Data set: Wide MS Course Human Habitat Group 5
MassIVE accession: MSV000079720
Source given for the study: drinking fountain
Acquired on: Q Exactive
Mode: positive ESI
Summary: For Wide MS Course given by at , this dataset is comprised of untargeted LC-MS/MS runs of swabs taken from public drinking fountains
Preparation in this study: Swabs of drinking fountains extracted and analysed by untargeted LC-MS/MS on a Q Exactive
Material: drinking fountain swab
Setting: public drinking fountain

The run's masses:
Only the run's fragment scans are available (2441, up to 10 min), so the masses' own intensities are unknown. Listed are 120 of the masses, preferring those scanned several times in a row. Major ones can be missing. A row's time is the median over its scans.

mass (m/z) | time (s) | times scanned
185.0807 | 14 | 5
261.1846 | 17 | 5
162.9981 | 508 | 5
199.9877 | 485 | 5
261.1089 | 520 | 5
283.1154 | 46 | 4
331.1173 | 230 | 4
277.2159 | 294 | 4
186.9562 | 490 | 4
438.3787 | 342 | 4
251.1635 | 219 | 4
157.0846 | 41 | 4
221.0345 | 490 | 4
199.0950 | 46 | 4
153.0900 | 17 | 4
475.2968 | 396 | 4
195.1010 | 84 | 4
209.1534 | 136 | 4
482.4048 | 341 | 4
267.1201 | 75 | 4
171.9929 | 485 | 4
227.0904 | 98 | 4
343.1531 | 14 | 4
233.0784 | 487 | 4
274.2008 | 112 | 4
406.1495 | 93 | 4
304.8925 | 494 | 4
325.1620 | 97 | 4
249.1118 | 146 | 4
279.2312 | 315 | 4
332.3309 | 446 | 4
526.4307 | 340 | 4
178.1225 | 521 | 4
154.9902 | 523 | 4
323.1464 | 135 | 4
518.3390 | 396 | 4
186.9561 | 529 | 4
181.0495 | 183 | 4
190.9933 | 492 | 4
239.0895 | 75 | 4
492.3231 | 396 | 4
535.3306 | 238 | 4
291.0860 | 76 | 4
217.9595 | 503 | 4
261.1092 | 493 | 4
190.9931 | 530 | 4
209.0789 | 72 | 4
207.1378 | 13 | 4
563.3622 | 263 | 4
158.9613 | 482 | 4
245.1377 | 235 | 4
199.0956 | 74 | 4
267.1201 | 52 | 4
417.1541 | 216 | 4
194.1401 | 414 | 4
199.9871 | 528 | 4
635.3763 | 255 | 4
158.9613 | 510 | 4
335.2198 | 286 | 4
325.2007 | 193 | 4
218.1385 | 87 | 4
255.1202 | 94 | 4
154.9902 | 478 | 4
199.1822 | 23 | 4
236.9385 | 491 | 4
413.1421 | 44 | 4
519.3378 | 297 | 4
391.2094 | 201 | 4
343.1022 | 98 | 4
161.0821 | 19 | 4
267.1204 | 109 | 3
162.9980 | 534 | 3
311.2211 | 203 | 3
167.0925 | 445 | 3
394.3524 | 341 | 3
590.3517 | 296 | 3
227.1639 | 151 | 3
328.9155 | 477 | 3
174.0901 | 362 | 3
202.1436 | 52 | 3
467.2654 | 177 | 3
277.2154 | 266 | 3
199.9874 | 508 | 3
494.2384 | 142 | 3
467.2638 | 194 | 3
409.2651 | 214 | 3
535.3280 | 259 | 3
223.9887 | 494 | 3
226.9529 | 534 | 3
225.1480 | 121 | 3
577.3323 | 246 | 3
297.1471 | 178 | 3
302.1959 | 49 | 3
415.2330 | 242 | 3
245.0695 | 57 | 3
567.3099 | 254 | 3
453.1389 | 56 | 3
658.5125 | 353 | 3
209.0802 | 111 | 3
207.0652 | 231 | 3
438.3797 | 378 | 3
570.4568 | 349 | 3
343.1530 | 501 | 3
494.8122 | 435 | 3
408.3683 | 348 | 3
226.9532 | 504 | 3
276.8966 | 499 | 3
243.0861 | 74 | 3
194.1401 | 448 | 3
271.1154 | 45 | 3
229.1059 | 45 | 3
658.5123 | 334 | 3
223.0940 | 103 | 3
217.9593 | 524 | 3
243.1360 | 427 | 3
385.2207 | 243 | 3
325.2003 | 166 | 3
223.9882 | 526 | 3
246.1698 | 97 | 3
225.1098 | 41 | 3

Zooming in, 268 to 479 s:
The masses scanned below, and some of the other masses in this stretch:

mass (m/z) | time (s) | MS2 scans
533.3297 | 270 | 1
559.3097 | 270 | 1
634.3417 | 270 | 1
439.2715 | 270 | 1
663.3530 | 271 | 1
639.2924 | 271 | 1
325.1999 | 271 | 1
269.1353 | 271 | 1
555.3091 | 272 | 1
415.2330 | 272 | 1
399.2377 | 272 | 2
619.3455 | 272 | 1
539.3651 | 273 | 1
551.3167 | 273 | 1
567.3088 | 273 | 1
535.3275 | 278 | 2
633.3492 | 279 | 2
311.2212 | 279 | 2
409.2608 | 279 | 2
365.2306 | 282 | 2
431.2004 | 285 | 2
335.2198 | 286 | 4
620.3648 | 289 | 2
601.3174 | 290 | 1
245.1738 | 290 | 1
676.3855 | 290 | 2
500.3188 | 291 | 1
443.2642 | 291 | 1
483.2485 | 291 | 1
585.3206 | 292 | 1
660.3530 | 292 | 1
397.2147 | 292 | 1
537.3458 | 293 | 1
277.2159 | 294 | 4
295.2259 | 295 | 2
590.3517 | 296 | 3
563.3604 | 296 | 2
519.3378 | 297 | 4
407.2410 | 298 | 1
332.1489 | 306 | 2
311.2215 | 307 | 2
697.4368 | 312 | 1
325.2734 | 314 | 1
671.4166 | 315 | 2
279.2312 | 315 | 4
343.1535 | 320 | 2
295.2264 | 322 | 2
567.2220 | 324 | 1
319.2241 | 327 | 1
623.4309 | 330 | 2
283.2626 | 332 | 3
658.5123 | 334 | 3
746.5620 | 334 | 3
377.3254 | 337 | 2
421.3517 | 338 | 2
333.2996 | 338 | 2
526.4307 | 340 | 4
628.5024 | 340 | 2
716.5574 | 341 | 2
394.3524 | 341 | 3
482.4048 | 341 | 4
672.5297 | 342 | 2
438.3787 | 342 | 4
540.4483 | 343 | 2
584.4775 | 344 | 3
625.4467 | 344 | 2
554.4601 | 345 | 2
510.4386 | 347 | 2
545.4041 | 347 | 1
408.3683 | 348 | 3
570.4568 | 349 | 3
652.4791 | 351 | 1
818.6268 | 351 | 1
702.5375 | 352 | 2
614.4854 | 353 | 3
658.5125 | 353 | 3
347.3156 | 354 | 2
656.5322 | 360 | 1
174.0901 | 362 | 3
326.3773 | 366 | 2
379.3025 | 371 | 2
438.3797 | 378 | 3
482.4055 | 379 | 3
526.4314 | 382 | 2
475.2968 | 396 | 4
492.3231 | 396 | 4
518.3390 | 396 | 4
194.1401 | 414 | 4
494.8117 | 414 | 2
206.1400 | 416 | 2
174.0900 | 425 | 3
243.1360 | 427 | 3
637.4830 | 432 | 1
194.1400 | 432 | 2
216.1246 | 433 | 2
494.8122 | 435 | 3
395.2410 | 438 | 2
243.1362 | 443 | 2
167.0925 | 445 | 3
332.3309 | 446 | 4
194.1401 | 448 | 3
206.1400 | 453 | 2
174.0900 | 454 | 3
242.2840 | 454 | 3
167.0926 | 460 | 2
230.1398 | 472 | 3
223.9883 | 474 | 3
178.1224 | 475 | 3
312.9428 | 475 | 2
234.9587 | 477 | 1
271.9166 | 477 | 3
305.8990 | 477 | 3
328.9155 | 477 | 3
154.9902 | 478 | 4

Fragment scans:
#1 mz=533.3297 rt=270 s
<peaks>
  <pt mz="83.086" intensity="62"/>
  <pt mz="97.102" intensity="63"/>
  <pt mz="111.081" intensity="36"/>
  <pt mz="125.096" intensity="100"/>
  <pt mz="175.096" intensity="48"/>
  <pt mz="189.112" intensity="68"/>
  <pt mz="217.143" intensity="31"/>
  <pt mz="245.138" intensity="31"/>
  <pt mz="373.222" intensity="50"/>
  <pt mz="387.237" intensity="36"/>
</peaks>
Ion formula probably C27H49O10+.
Assigned peaks:
- m/z 83.086 C6H11+
- m/z 97.102 C7H13+
- m/z 111.081 C7H11O+
- m/z 175.096 C8H15O4+
- m/z 189.112 C9H17O4+
- m/z 217.143 C11H21O4+
- m/z 245.138 C12H21O5+
- m/z 373.222 C19H33O7+
- m/z 387.237 C20H35O7+

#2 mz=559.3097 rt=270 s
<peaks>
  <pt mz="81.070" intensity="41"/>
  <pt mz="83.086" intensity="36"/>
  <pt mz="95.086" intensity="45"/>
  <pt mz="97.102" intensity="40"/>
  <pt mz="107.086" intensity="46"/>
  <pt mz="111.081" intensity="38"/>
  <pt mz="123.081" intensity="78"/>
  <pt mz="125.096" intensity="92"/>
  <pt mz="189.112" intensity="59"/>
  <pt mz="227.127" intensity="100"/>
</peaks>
Candidate ion formulas, none certain: C28H47O11+, score 0.65. Top candidate: [M+H]+ of C28H46O11. Under C28H47O11+: peaks explained: 227.127 C12H19O4+, 189.112 C9H17O4+, 111.081 C7H11O+, 107.086 C8H11+, 97.102 C7H13+, 95.086 C7H11+, 83.086 C6H11+, 81.070 C6H9+.

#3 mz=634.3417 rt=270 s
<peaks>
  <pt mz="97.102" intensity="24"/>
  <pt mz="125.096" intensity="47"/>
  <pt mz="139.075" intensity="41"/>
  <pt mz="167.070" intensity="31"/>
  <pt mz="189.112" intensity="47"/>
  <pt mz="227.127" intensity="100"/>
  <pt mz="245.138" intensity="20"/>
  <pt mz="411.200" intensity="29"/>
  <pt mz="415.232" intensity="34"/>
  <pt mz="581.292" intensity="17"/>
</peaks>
Ion formula probably C30H52NO13+.
Assigned peaks:
- m/z 97.102 C7H13+
- m/z 139.075 C8H11O2+
- m/z 167.070 C9H11O3+
- m/z 189.112 C9H17O4+
- m/z 227.127 C12H19O4+
- m/z 245.138 C12H21O5+
- m/z 411.200 C21H31O8+
- m/z 415.232 C21H35O8+

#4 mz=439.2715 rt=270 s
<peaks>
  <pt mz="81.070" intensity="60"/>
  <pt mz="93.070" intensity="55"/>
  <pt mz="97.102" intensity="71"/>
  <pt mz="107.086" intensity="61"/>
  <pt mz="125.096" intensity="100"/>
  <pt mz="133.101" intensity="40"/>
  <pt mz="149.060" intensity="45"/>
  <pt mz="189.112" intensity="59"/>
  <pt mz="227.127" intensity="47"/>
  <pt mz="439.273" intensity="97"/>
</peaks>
Candidate ion formulas, none certain: C21H43O7S+, score 0.75. Top candidate: [M+H]+ of C21H42O7S. Under C21H43O7S+: peaks explained: 227.127 C12H19O4+, 189.112 C9H17O4+, 149.060 C9H9O2+, 107.086 C8H11+, 97.102 C7H13+, 93.070 C7H9+, 81.070 C6H9+.

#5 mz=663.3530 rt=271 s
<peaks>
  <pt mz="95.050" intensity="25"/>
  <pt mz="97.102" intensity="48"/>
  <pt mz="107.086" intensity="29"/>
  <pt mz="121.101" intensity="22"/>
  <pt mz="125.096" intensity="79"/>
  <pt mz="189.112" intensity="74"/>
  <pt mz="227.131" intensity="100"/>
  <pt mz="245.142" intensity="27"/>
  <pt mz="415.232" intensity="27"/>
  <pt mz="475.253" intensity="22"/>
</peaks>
Fragments with one fitting formula: 107.086 C8H11+, 97.102 C7H13+, 95.050 C6H7O+.

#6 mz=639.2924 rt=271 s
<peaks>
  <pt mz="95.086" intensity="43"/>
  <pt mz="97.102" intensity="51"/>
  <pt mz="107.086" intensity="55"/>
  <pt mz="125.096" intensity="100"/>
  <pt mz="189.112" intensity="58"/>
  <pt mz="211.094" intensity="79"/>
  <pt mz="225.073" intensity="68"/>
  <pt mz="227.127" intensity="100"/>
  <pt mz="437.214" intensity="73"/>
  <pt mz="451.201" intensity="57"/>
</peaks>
Fragments with one fitting formula: 107.086 C8H11+, 97.102 C7H13+, 95.086 C7H11+. Candidate ion formulas, none certain: C37H44NaO8+, score 0.12.

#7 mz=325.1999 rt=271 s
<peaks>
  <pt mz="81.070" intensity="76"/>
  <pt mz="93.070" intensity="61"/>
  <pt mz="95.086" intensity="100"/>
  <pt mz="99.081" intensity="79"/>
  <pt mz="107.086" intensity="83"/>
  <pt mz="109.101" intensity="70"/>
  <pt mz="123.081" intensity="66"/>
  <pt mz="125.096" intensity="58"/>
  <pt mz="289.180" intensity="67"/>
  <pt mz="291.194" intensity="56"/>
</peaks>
Tentatively the lipid FA 18:4;O3 (C18H28O5, [M+H]+).
Assigned peaks:
- m/z 81.070 C6H9+
- m/z 93.070 C7H9+
- m/z 95.086 C7H11+
- m/z 99.081 C6H11O+
- m/z 107.086 C8H11+
- m/z 109.101 C8H13+
- m/z 289.180 C18H25O3+ (loss of 2 H2O)

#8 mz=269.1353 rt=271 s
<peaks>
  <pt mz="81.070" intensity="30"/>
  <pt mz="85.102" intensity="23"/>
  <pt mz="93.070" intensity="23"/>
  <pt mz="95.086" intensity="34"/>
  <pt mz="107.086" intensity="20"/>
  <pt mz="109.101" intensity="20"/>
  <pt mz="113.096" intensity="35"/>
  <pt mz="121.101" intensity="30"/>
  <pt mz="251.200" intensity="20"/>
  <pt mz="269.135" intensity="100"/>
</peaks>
Fragments with one fitting formula: 113.096 C7H13O+, 109.101 C8H13+, 107.086 C8H11+, 95.086 C7H11+, 93.070 C7H9+, 85.102 C6H13+, 81.070 C6H9+.

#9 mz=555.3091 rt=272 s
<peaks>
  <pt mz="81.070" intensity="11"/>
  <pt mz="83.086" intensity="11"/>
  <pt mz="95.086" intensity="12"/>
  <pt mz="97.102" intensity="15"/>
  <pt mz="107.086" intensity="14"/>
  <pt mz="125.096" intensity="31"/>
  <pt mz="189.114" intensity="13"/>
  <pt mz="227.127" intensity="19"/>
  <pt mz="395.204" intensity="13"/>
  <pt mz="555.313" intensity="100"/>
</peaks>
Fragments with one fitting formula: 107.086 C8H11+, 97.102 C7H13+, 95.086 C7H11+, 83.086 C6H11+, 81.070 C6H9+. Candidate ion formulas, none certain: C28H47N2O7S+, score 0.12.

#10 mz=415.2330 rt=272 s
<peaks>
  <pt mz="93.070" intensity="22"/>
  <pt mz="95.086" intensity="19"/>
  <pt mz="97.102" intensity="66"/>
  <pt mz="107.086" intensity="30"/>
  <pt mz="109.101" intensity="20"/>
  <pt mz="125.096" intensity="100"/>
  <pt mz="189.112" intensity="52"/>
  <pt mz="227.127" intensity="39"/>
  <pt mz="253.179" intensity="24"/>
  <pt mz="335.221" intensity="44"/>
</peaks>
Ion C21H35O8+, likely [M+H]+ of C21H34O8; structure open. This scan alone may not settle the call.
Assigned peaks:
- m/z 93.070 C7H9+
- m/z 95.086 C7H11+
- m/z 97.102 C7H13+
- m/z 107.086 C8H11+
- m/z 109.101 C8H13+
- m/z 189.112 C9H17O4+
- m/z 227.127 C12H19O4+
- m/z 253.179 C15H25O3+
- m/z 335.221 C20H31O4+ (loss of CH4O4)

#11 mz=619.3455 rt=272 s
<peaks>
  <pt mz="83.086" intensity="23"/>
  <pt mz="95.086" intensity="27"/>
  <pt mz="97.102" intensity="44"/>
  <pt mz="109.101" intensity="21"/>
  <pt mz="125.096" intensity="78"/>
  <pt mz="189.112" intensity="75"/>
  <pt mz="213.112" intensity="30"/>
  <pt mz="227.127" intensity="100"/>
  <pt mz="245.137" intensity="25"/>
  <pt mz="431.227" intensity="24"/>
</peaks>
Fragments with one fitting formula: 109.101 C8H13+, 97.102 C7H13+, 95.086 C7H11+, 83.086 C6H11+. Candidate ion formulas, none certain: C34H51O10+, score 0.28.

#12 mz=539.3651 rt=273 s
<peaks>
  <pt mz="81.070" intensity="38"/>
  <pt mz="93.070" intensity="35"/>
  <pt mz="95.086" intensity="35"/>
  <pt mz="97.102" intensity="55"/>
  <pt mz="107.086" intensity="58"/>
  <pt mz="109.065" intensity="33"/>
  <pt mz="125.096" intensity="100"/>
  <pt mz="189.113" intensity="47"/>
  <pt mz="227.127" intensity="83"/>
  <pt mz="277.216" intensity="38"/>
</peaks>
Fragments with one fitting formula: 109.065 C7H9O+, 107.086 C8H11+, 97.102 C7H13+, 95.086 C7H11+, 93.070 C7H9+, 81.070 C6H9+.

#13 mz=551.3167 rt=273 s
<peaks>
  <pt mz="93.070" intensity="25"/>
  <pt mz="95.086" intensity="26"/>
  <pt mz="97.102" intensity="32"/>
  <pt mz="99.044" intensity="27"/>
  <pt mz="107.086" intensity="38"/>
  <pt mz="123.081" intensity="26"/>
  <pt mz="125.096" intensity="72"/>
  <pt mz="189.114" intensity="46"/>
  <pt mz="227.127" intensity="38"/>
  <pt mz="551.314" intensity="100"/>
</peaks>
Fragments with one fitting formula: 107.086 C8H11+, 99.044 C5H7O2+, 97.102 C7H13+, 95.086 C7H11+, 93.070 C7H9+.

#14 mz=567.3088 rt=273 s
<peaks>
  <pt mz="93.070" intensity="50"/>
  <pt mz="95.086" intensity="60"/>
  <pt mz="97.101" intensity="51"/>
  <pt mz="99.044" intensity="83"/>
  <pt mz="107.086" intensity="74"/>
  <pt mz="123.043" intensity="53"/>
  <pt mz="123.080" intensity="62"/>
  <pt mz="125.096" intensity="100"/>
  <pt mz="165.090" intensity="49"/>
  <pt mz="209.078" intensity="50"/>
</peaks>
Fragments with one fitting formula: 107.086 C8H11+, 99.044 C5H7O2+, 97.101 C7H13+, 95.086 C7H11+, 93.070 C7H9+.

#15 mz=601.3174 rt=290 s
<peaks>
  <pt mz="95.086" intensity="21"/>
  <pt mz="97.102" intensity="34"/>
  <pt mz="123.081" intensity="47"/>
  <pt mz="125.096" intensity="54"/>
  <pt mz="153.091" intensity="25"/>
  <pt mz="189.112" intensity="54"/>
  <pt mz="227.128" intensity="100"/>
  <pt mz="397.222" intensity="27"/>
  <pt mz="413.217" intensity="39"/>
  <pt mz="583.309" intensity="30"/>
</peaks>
Neutral losses: H2O to 583.309. Fragments with one fitting formula: 97.102 C7H13+, 95.086 C7H11+. Candidate ion formulas, none certain: C38H41N4O3+, score 0.16.

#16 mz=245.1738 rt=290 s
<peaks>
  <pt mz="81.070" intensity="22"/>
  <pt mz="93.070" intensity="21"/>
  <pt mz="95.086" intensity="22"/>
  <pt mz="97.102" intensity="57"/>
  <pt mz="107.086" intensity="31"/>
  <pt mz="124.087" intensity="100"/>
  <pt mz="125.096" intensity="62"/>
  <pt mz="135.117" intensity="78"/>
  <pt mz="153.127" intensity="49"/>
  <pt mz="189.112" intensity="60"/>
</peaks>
Ion C13H25O4+, likely [M+H]+ of C13H24O4; structure open.
Assigned peaks:
- m/z 81.070 C6H9+
- m/z 93.070 C7H9+
- m/z 95.086 C7H11+
- m/z 97.102 C7H13+
- m/z 107.086 C8H11+
- m/z 135.117 C10H15+
- m/z 153.127 C10H17O+ (loss of C3H8O3)
- m/z 189.112 C9H17O4+ (loss of C4H8)

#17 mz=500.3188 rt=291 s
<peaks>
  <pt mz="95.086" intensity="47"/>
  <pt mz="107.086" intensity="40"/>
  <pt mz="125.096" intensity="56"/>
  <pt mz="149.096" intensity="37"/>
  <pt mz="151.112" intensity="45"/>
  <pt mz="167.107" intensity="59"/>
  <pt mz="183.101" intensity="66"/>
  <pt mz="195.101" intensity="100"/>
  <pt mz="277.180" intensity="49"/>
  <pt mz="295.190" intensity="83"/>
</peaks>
Ion formula probably C26H46NO8+. This scan alone may not settle the call.
Assigned peaks:
- m/z 95.086 C7H11+
- m/z 107.086 C8H11+
- m/z 151.112 C10H15O+
- m/z 167.107 C10H15O2+
- m/z 183.101 C10H15O3+
- m/z 195.101 C11H15O3+
- m/z 277.180 C17H25O3+
- m/z 295.190 C17H27O4+

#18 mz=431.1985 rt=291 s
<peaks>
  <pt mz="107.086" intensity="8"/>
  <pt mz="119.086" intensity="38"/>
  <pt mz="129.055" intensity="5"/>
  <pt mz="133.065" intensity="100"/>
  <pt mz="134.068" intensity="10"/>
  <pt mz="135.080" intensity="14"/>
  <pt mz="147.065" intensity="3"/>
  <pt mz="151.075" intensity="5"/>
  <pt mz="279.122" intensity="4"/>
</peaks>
Fragments with one fitting formula: 119.086 C9H11+, 107.086 C8H11+.

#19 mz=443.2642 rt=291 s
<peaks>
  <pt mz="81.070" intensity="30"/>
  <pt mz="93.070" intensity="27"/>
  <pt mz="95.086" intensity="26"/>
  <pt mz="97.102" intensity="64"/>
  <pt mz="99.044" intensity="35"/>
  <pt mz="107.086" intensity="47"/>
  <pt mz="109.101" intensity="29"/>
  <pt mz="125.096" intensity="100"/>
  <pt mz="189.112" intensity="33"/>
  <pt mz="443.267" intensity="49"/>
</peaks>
Composition C23H39O8+; not identified further. This scan alone may not settle the call.
Assigned peaks:
- m/z 81.070 C6H9+
- m/z 93.070 C7H9+
- m/z 95.086 C7H11+
- m/z 97.102 C7H13+
- m/z 99.044 C5H7O2+
- m/z 107.086 C8H11+
- m/z 109.101 C8H13+
- m/z 189.112 C9H17O4+
- m/z 443.267 C23H39O8+ precursor

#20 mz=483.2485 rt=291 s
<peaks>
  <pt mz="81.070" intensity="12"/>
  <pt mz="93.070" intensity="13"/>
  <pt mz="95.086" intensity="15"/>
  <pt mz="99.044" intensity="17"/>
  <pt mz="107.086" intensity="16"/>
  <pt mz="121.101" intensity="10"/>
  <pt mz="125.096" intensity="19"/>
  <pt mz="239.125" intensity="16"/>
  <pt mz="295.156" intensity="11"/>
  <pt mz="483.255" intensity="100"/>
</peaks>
Candidate ion formulas, none certain: C27H35N2O6+, score 0.58. Under C27H35N2O6+: fragment formulas: 239.125 C8H19N2O6+, 107.086 C8H11+, 99.044 C5H7O2+, 95.086 C7H11+, 93.070 C7H9+, 81.070 C6H9+.

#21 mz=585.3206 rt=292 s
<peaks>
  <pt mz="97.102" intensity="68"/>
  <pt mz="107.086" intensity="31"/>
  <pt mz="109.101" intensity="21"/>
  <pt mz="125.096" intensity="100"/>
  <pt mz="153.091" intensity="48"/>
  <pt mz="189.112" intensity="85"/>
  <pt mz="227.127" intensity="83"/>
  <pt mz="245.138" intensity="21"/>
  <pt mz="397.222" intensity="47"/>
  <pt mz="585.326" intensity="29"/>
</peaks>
Candidate ion formulas, none certain: C37H45O6+, score 0.78. Under C37H45O6+: fragments: 245.138 C12H21O5+, 227.127 C12H19O4+, 189.112 C9H17O4+, 109.101 C8H13+, 107.086 C8H11+, 97.102 C7H13+.

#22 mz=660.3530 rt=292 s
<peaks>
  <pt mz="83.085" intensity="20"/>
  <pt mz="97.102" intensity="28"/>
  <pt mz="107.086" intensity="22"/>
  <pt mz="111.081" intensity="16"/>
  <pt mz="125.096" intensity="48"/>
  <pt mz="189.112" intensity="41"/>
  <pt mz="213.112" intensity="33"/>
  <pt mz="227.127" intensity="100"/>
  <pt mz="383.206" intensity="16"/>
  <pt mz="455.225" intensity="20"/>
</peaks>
Fragments with one fitting formula: 111.081 C7H11O+, 107.086 C8H11+, 97.102 C7H13+, 83.085 C6H11+.

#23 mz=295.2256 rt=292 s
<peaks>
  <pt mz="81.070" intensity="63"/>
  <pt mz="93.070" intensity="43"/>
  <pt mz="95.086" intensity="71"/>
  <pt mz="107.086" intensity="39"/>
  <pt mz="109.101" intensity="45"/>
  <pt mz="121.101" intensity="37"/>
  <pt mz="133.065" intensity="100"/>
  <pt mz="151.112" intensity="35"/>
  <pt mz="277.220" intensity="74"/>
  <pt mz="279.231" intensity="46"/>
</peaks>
Fragments with one fitting formula: 109.101 C8H13+, 107.086 C8H11+, 95.086 C7H11+, 93.070 C7H9+, 81.070 C6H9+.

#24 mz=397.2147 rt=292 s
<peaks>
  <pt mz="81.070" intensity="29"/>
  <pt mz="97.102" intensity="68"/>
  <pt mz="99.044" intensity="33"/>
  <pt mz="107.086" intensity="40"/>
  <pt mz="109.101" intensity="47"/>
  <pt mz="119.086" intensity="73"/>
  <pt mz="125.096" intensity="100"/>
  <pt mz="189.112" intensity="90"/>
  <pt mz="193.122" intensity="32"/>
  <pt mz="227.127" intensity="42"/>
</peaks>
Fragments with one fitting formula: 119.086 C9H11+, 109.101 C8H13+, 107.086 C8H11+, 99.044 C5H7O2+, 97.102 C7H13+, 81.070 C6H9+. Candidate ion formulas, none certain: C20H33N2O4S+, score 0.28.

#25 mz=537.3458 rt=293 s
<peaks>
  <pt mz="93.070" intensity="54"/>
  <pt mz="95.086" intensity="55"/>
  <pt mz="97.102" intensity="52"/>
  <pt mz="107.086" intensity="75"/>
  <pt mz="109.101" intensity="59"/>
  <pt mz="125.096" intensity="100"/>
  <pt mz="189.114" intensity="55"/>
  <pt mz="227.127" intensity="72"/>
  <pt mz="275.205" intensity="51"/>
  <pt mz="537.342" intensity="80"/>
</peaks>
Fragments with one fitting formula: 109.101 C8H13+, 107.086 C8H11+, 97.102 C7H13+, 95.086 C7H11+, 93.070 C7H9+. Candidate ion formulas, none certain: C28H49N4O4S+, score 0.09.

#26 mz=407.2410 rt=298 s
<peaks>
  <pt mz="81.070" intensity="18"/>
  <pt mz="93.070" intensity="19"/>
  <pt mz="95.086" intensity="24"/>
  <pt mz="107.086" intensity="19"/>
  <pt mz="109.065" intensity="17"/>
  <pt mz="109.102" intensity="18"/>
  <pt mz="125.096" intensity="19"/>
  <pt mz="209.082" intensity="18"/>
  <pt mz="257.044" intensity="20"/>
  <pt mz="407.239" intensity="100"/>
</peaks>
Ion formula probably C21H36NaO6+. This ion alone may not settle the call.
Assigned peaks:
- m/z 81.070 C6H9+
- m/z 93.070 C7H9+
- m/z 95.086 C7H11+
- m/z 107.086 C8H11+
- m/z 109.065 C7H9O+
- m/z 109.102 C8H13+
- m/z 209.082 C11H13O4+
- m/z 407.239 C21H36NaO6+ precursor

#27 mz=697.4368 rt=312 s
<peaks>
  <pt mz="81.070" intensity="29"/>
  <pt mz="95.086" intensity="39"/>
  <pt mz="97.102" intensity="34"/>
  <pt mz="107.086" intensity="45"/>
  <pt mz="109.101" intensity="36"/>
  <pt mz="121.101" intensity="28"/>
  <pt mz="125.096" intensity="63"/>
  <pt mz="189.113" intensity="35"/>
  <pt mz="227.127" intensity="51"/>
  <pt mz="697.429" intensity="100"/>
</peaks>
Candidate ion formulas, none certain: C34H65O14+, score 0.57. Top candidate: [M+H]+ of C34H64O14. Under C34H65O14+: assigned ions: 227.127 C12H19O4+, 109.101 C8H13+, 107.086 C8H11+, 97.102 C7H13+, 95.086 C7H11+, 81.070 C6H9+.

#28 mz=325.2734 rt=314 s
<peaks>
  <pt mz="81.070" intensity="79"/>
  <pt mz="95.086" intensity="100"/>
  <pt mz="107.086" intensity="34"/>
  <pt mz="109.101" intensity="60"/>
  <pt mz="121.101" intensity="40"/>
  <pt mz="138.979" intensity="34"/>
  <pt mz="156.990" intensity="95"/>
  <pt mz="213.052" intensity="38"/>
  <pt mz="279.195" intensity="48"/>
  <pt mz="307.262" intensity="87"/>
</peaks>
Ion C20H37O3+, likely [M+H]+ of C20H36O3; structure open.
Assigned peaks:
- m/z 81.070 C6H9+
- m/z 95.086 C7H11+
- m/z 107.086 C8H11+
- m/z 109.101 C8H13+
- m/z 307.262 C20H35O2+ (loss of H2O)

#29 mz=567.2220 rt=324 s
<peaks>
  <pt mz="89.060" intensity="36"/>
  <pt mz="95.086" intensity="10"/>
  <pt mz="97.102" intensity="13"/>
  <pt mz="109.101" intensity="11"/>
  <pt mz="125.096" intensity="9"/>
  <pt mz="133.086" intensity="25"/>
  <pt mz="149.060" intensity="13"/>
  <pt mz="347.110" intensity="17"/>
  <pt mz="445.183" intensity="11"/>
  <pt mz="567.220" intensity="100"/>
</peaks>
Ion C29H36NaO10+, likely [M+Na]+ of C29H36O10; structure open. This scan alone may not settle the call.
Structure candidates for C29H36O10 [M+Na]+, most likely first:
- 10-Deacetylbaccatin III, CC(=O)OC12COC1CC(O)C1(C)C(=O)C(O)C3=C(C)C(O)CC(O)(C(OC(=O)c4ccccc4)C21)C3(C)C (0.38)
- C=C(C)C12OC3(C)OC1C1C(O)C(C)(O)C(O)C4(O)C(O)C(C)=CC4C1(O3)C(C)C2OC(=O)c1ccccc1 (0.05)
- something else (0.57)
Assigned peaks:
- m/z 89.060 C4H9O2+
- m/z 95.086 C7H11+
- m/z 97.102 C7H13+
- m/z 109.101 C8H13+
- m/z 149.060 C9H9O2+
- m/z 347.110 C16H20NaO7+
- m/z 445.183 C22H30NaO8+
- m/z 567.220 C29H36NaO10+ precursor

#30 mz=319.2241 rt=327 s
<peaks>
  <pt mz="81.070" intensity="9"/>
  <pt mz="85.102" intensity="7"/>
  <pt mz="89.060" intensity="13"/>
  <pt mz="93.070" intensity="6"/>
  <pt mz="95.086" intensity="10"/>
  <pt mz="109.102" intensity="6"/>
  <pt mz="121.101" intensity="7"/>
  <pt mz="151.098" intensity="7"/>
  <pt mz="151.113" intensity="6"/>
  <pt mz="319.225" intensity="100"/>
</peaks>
Ion formula probably C18H32NaO3+.
Assigned peaks:
- m/z 81.070 C6H9+
- m/z 85.102 C6H13+
- m/z 93.070 C7H9+
- m/z 95.086 C7H11+
- m/z 109.102 C8H13+
- m/z 319.225 C18H32NaO3+ precursor

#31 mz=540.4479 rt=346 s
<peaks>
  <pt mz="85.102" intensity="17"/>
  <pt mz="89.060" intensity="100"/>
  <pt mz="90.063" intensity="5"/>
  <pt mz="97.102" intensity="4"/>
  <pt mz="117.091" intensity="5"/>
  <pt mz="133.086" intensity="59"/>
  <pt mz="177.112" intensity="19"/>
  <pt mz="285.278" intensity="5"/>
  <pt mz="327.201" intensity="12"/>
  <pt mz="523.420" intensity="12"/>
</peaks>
Tentatively CCCCCCCCCCCCCCOCCOCCOCCOCCOCCOCCOCCO or a related isomer (C28H58O8, [M+NH4]+). Likely class: Organooxygen compounds.
Assigned peaks:
- m/z 85.102 C6H13+
- m/z 97.102 C7H13+
- m/z 117.091 C6H13O2+
- m/z 285.278 C18H37O2+
- m/z 327.201 C14H31O8+
- m/z 523.420 C28H59O8+ (loss of NH3)

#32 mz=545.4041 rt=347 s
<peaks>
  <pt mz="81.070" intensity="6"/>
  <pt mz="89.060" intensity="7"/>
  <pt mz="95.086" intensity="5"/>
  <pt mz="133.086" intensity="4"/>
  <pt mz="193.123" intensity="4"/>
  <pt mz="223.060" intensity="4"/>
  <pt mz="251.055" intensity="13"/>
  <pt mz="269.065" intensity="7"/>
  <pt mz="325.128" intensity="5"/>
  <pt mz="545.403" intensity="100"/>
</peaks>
Comes out with scan 31, and the two masses fit one molecule, C28H58O8, as [M+NH4]+ there and [M+Na]+ here. The ion is then C28H58NaO8+.
Assigned peaks:
- m/z 81.070 C6H9+
- m/z 95.086 C7H11+
- m/z 193.123 C12H17O2+
- m/z 545.403 C28H58NaO8+ precursor

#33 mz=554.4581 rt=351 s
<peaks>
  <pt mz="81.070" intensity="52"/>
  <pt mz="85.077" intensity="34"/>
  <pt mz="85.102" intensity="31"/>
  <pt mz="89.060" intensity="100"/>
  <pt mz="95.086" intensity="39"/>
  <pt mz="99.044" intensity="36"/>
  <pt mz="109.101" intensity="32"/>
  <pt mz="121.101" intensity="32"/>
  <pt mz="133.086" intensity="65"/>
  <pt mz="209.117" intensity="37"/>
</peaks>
Fragments with one fitting formula: 109.101 C8H13+, 99.044 C5H7O2+, 95.086 C7H11+, 89.060 C4H9O2+, 85.102 C6H13+, 85.077 C4H9N2+, 81.070 C6H9+. Possible markers: 89.060 (polyethylene glycol unit).

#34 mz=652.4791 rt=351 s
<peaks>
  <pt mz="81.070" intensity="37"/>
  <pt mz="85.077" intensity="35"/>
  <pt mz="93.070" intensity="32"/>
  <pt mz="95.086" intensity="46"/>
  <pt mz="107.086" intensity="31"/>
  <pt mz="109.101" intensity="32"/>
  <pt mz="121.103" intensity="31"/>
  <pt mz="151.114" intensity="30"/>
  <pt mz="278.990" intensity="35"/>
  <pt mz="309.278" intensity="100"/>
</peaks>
Fragments with one fitting formula: 109.101 C8H13+, 107.086 C8H11+, 95.086 C7H11+, 93.070 C7H9+, 85.077 C4H9N2+, 81.070 C6H9+.

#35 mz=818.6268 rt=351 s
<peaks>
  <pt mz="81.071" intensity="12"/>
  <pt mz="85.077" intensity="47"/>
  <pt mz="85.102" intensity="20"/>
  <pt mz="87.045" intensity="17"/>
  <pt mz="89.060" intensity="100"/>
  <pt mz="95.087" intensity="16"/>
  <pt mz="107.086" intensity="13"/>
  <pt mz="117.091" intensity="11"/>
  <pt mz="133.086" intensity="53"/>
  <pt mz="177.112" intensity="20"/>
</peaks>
Fragments with one fitting formula: 117.091 C6H13O2+, 107.086 C8H11+, 89.060 C4H9O2+, 87.045 C4H7O2+, 85.102 C6H13+, 85.077 C4H9N2+. Possible markers: 89.060 (polyethylene glycol unit).

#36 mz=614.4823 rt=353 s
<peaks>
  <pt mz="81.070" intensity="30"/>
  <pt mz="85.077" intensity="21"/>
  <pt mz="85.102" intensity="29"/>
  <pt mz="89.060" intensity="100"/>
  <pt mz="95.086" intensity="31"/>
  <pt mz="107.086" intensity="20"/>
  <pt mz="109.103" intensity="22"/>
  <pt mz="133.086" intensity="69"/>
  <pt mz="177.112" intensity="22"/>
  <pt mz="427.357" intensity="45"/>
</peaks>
Ion formula probably C31H68NO10+.
Structure candidates for C31H64O10 [M+NH4]+, most likely first:
- CCCCCCCCCCCCCOCCOCCOCCOCCOCCOCCOCCOCCOCCO (0.14)
- something else (0.86)
Assigned peaks:
- m/z 81.070 C6H9+
- m/z 85.102 C6H13+
- m/z 89.060 C4H9O2+
- m/z 95.086 C7H11+
- m/z 107.086 C8H11+
- m/z 177.112 C8H17O4+

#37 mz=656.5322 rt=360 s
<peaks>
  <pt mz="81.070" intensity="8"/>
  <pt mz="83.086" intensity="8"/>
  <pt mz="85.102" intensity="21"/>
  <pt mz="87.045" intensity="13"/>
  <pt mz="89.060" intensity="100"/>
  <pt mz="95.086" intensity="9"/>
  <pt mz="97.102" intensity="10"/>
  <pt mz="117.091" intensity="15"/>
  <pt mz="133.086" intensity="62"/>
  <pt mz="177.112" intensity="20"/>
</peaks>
Tentatively CCCCCCCCCCCCCCCCOCCOCCOCCOCCOCCOCCOCCOCCOCCO or a related isomer (C34H70O10, [M+NH4]+). Likely class: Organooxygen compounds.
Structure candidates for C34H70O10 [M+NH4]+, most likely first:
- CCCCCCCCCCCCCCCCOCCOCCOCCOCCOCCOCCOCCOCCOCCO (0.49)
- something else (0.51)
Assigned peaks:
- m/z 81.070 C6H9+
- m/z 83.086 C6H11+
- m/z 85.102 C6H13+
- m/z 87.045 C4H7O2+
- m/z 95.086 C7H11+
- m/z 97.102 C7H13+
- m/z 117.091 C6H13O2+

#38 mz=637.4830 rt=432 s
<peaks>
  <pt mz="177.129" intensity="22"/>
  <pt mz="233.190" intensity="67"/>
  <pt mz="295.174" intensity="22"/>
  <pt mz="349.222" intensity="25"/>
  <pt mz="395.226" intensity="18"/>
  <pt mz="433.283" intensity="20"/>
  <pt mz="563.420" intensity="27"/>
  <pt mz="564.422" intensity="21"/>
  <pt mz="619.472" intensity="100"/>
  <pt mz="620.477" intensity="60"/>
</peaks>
Neutral losses: H2O to 619.472.

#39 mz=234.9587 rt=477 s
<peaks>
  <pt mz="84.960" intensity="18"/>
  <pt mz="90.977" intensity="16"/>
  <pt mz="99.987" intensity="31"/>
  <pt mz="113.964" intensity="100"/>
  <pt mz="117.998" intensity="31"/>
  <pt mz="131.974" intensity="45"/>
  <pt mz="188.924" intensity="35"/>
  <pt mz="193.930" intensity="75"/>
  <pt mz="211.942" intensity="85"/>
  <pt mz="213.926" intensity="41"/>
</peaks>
Likely inorganic or metal-containing ion.

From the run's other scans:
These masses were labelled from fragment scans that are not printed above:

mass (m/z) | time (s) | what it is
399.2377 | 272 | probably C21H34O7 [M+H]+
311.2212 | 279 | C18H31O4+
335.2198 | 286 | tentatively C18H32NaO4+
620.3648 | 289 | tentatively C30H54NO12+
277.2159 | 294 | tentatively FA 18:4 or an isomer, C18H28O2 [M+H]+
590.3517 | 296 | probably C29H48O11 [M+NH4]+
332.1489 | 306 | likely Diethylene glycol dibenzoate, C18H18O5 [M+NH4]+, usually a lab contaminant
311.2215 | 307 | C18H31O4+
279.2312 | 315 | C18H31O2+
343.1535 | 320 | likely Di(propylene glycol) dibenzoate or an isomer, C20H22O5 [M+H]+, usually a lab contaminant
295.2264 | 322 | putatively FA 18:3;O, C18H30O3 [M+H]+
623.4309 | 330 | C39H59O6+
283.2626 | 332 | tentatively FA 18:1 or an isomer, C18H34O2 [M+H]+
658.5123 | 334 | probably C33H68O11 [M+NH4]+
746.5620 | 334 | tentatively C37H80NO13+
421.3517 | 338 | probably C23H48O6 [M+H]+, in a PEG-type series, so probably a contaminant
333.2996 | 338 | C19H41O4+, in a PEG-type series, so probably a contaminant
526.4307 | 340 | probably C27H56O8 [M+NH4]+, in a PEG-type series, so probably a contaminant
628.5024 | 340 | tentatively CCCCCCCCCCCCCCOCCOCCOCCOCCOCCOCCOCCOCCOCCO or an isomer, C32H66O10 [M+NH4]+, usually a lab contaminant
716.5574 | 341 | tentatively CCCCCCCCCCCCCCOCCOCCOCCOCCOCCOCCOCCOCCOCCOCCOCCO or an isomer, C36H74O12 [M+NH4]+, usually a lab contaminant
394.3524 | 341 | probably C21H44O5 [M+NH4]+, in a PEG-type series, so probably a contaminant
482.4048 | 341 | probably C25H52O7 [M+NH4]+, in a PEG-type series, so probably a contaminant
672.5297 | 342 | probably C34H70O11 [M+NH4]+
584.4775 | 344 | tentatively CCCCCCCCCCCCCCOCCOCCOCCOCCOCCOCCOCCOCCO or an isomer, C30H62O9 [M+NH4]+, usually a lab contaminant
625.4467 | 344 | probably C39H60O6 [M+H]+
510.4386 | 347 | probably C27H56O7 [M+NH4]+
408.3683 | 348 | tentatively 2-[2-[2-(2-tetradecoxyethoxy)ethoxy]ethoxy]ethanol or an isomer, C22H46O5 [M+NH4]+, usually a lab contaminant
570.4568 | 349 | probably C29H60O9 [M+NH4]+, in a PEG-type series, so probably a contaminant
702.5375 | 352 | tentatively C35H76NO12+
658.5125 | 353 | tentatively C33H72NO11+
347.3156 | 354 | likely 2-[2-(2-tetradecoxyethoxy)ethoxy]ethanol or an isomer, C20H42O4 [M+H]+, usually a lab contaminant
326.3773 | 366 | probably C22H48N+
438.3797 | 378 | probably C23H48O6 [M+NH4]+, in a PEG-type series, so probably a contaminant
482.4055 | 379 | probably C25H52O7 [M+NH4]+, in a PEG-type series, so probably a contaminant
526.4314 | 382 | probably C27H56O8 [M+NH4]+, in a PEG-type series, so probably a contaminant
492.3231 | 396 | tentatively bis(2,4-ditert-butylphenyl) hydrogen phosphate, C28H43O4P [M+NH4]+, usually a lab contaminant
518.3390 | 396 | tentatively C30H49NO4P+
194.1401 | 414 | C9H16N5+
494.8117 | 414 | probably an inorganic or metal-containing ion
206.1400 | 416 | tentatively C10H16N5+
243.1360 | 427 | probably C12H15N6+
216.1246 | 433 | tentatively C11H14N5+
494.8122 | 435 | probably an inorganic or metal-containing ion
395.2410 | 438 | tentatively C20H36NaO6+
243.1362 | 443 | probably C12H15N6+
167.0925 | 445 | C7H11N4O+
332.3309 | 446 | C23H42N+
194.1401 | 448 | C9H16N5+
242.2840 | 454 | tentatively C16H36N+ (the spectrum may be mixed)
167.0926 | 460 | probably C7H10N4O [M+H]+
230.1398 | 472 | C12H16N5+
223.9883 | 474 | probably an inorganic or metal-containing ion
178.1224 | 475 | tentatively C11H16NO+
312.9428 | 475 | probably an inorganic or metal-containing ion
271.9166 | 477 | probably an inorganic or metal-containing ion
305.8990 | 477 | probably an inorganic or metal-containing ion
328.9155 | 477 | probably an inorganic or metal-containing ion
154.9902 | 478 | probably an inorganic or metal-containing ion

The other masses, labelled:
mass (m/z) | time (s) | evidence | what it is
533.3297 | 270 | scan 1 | tentatively C27H49O10+
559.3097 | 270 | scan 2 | unlabelled
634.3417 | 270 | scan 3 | tentatively C30H52NO13+
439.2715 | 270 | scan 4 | unlabelled
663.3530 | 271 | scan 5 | unlabelled
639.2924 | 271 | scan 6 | unlabelled
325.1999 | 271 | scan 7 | tentatively FA 18:4;O3, C18H28O5 [M+H]+
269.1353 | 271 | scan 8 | unlabelled
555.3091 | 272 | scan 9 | unlabelled
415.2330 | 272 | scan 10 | probably C21H34O8 [M+H]+
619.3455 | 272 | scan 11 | unlabelled
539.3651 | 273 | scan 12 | unlabelled
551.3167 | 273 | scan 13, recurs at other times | unlabelled (perhaps background, or a peak's tail)
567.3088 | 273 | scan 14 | unlabelled
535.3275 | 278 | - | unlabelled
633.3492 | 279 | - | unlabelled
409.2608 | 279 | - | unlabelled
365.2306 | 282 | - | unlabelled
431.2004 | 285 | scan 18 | unlabelled
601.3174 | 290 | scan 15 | unlabelled
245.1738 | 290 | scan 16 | probably C13H24O4 [M+H]+
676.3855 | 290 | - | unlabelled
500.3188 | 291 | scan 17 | tentatively C26H46NO8+
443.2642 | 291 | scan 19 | probably C23H39O8+
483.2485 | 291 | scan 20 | unlabelled
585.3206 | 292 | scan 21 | unlabelled
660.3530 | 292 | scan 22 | unlabelled
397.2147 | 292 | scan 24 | unlabelled
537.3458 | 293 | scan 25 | unlabelled
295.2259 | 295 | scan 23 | unlabelled
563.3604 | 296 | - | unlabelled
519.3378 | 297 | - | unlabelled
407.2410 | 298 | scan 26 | tentatively C21H36NaO6+
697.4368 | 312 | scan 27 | unlabelled
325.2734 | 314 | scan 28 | probably C20H36O3 [M+H]+
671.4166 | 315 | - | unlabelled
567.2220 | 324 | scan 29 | probably C29H36O10 [M+Na]+
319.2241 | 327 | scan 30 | tentatively C18H32NaO3+
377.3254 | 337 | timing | probably [M+H]+ of the molecule that gives 394.3524 (C21H44O5), in a PEG-type series, so probably a contaminant
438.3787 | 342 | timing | probably [M+NH4]+ of the molecule that gives 421.3517 (C23H48O6), in a PEG-type series, so probably a contaminant
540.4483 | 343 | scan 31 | tentatively CCCCCCCCCCCCCCOCCOCCOCCOCCOCCOCCOCCO or an isomer, C28H58O8 [M+NH4]+, usually a lab contaminant
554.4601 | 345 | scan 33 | unlabelled
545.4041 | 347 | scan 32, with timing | probably [M+Na]+ of the molecule that gives 540.4483 (tentatively CCCCCCCCCCCCCCOCCOCCOCCOCCOCCOCCOCCO or an isomer), usually a lab contaminant
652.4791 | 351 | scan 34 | unlabelled
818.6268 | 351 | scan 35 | unlabelled
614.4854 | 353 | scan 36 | tentatively C31H68NO10+
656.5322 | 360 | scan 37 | tentatively CCCCCCCCCCCCCCCCOCCOCCOCCOCCOCCOCCOCCOCCOCCO or an isomer, C34H70O10 [M+NH4]+, usually a lab contaminant
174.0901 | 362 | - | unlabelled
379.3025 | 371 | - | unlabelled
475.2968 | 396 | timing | probably [M+H]+ of the molecule that gives 492.3231 (C28H43O4P), usually a lab contaminant
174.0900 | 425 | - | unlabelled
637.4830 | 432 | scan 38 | unlabelled
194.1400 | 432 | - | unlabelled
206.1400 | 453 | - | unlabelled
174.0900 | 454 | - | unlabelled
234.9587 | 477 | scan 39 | probably an inorganic or metal-containing ion

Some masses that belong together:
- At 338 s, 2 masses probably come from one molecule, C23H48O6, in a PEG-type series, so probably a contaminant: 421.3517 [M+H]+ and 438.3787 [M+NH4]+.
- At 341 s, 2 masses probably come from one molecule, C21H44O5, in a PEG-type series, so probably a contaminant: 394.3524 [M+NH4]+ and 377.3254 [M+H]+.
- At 343 s, 2 masses probably come from one molecule, tentatively CCCCCCCCCCCCCCOCCOCCOCCOCCOCCOCCOCCO or an isomer (C28H58O8), usually a lab contaminant: 540.4483 [M+NH4]+ and 545.4041 [M+Na]+.
- At 396 s, 2 masses probably come from one molecule, tentatively bis(2,4-ditert-butylphenyl) hydrogen phosphate (C28H43O4P), usually a lab contaminant: 492.3231 [M+NH4]+ and 475.2968 [M+H]+.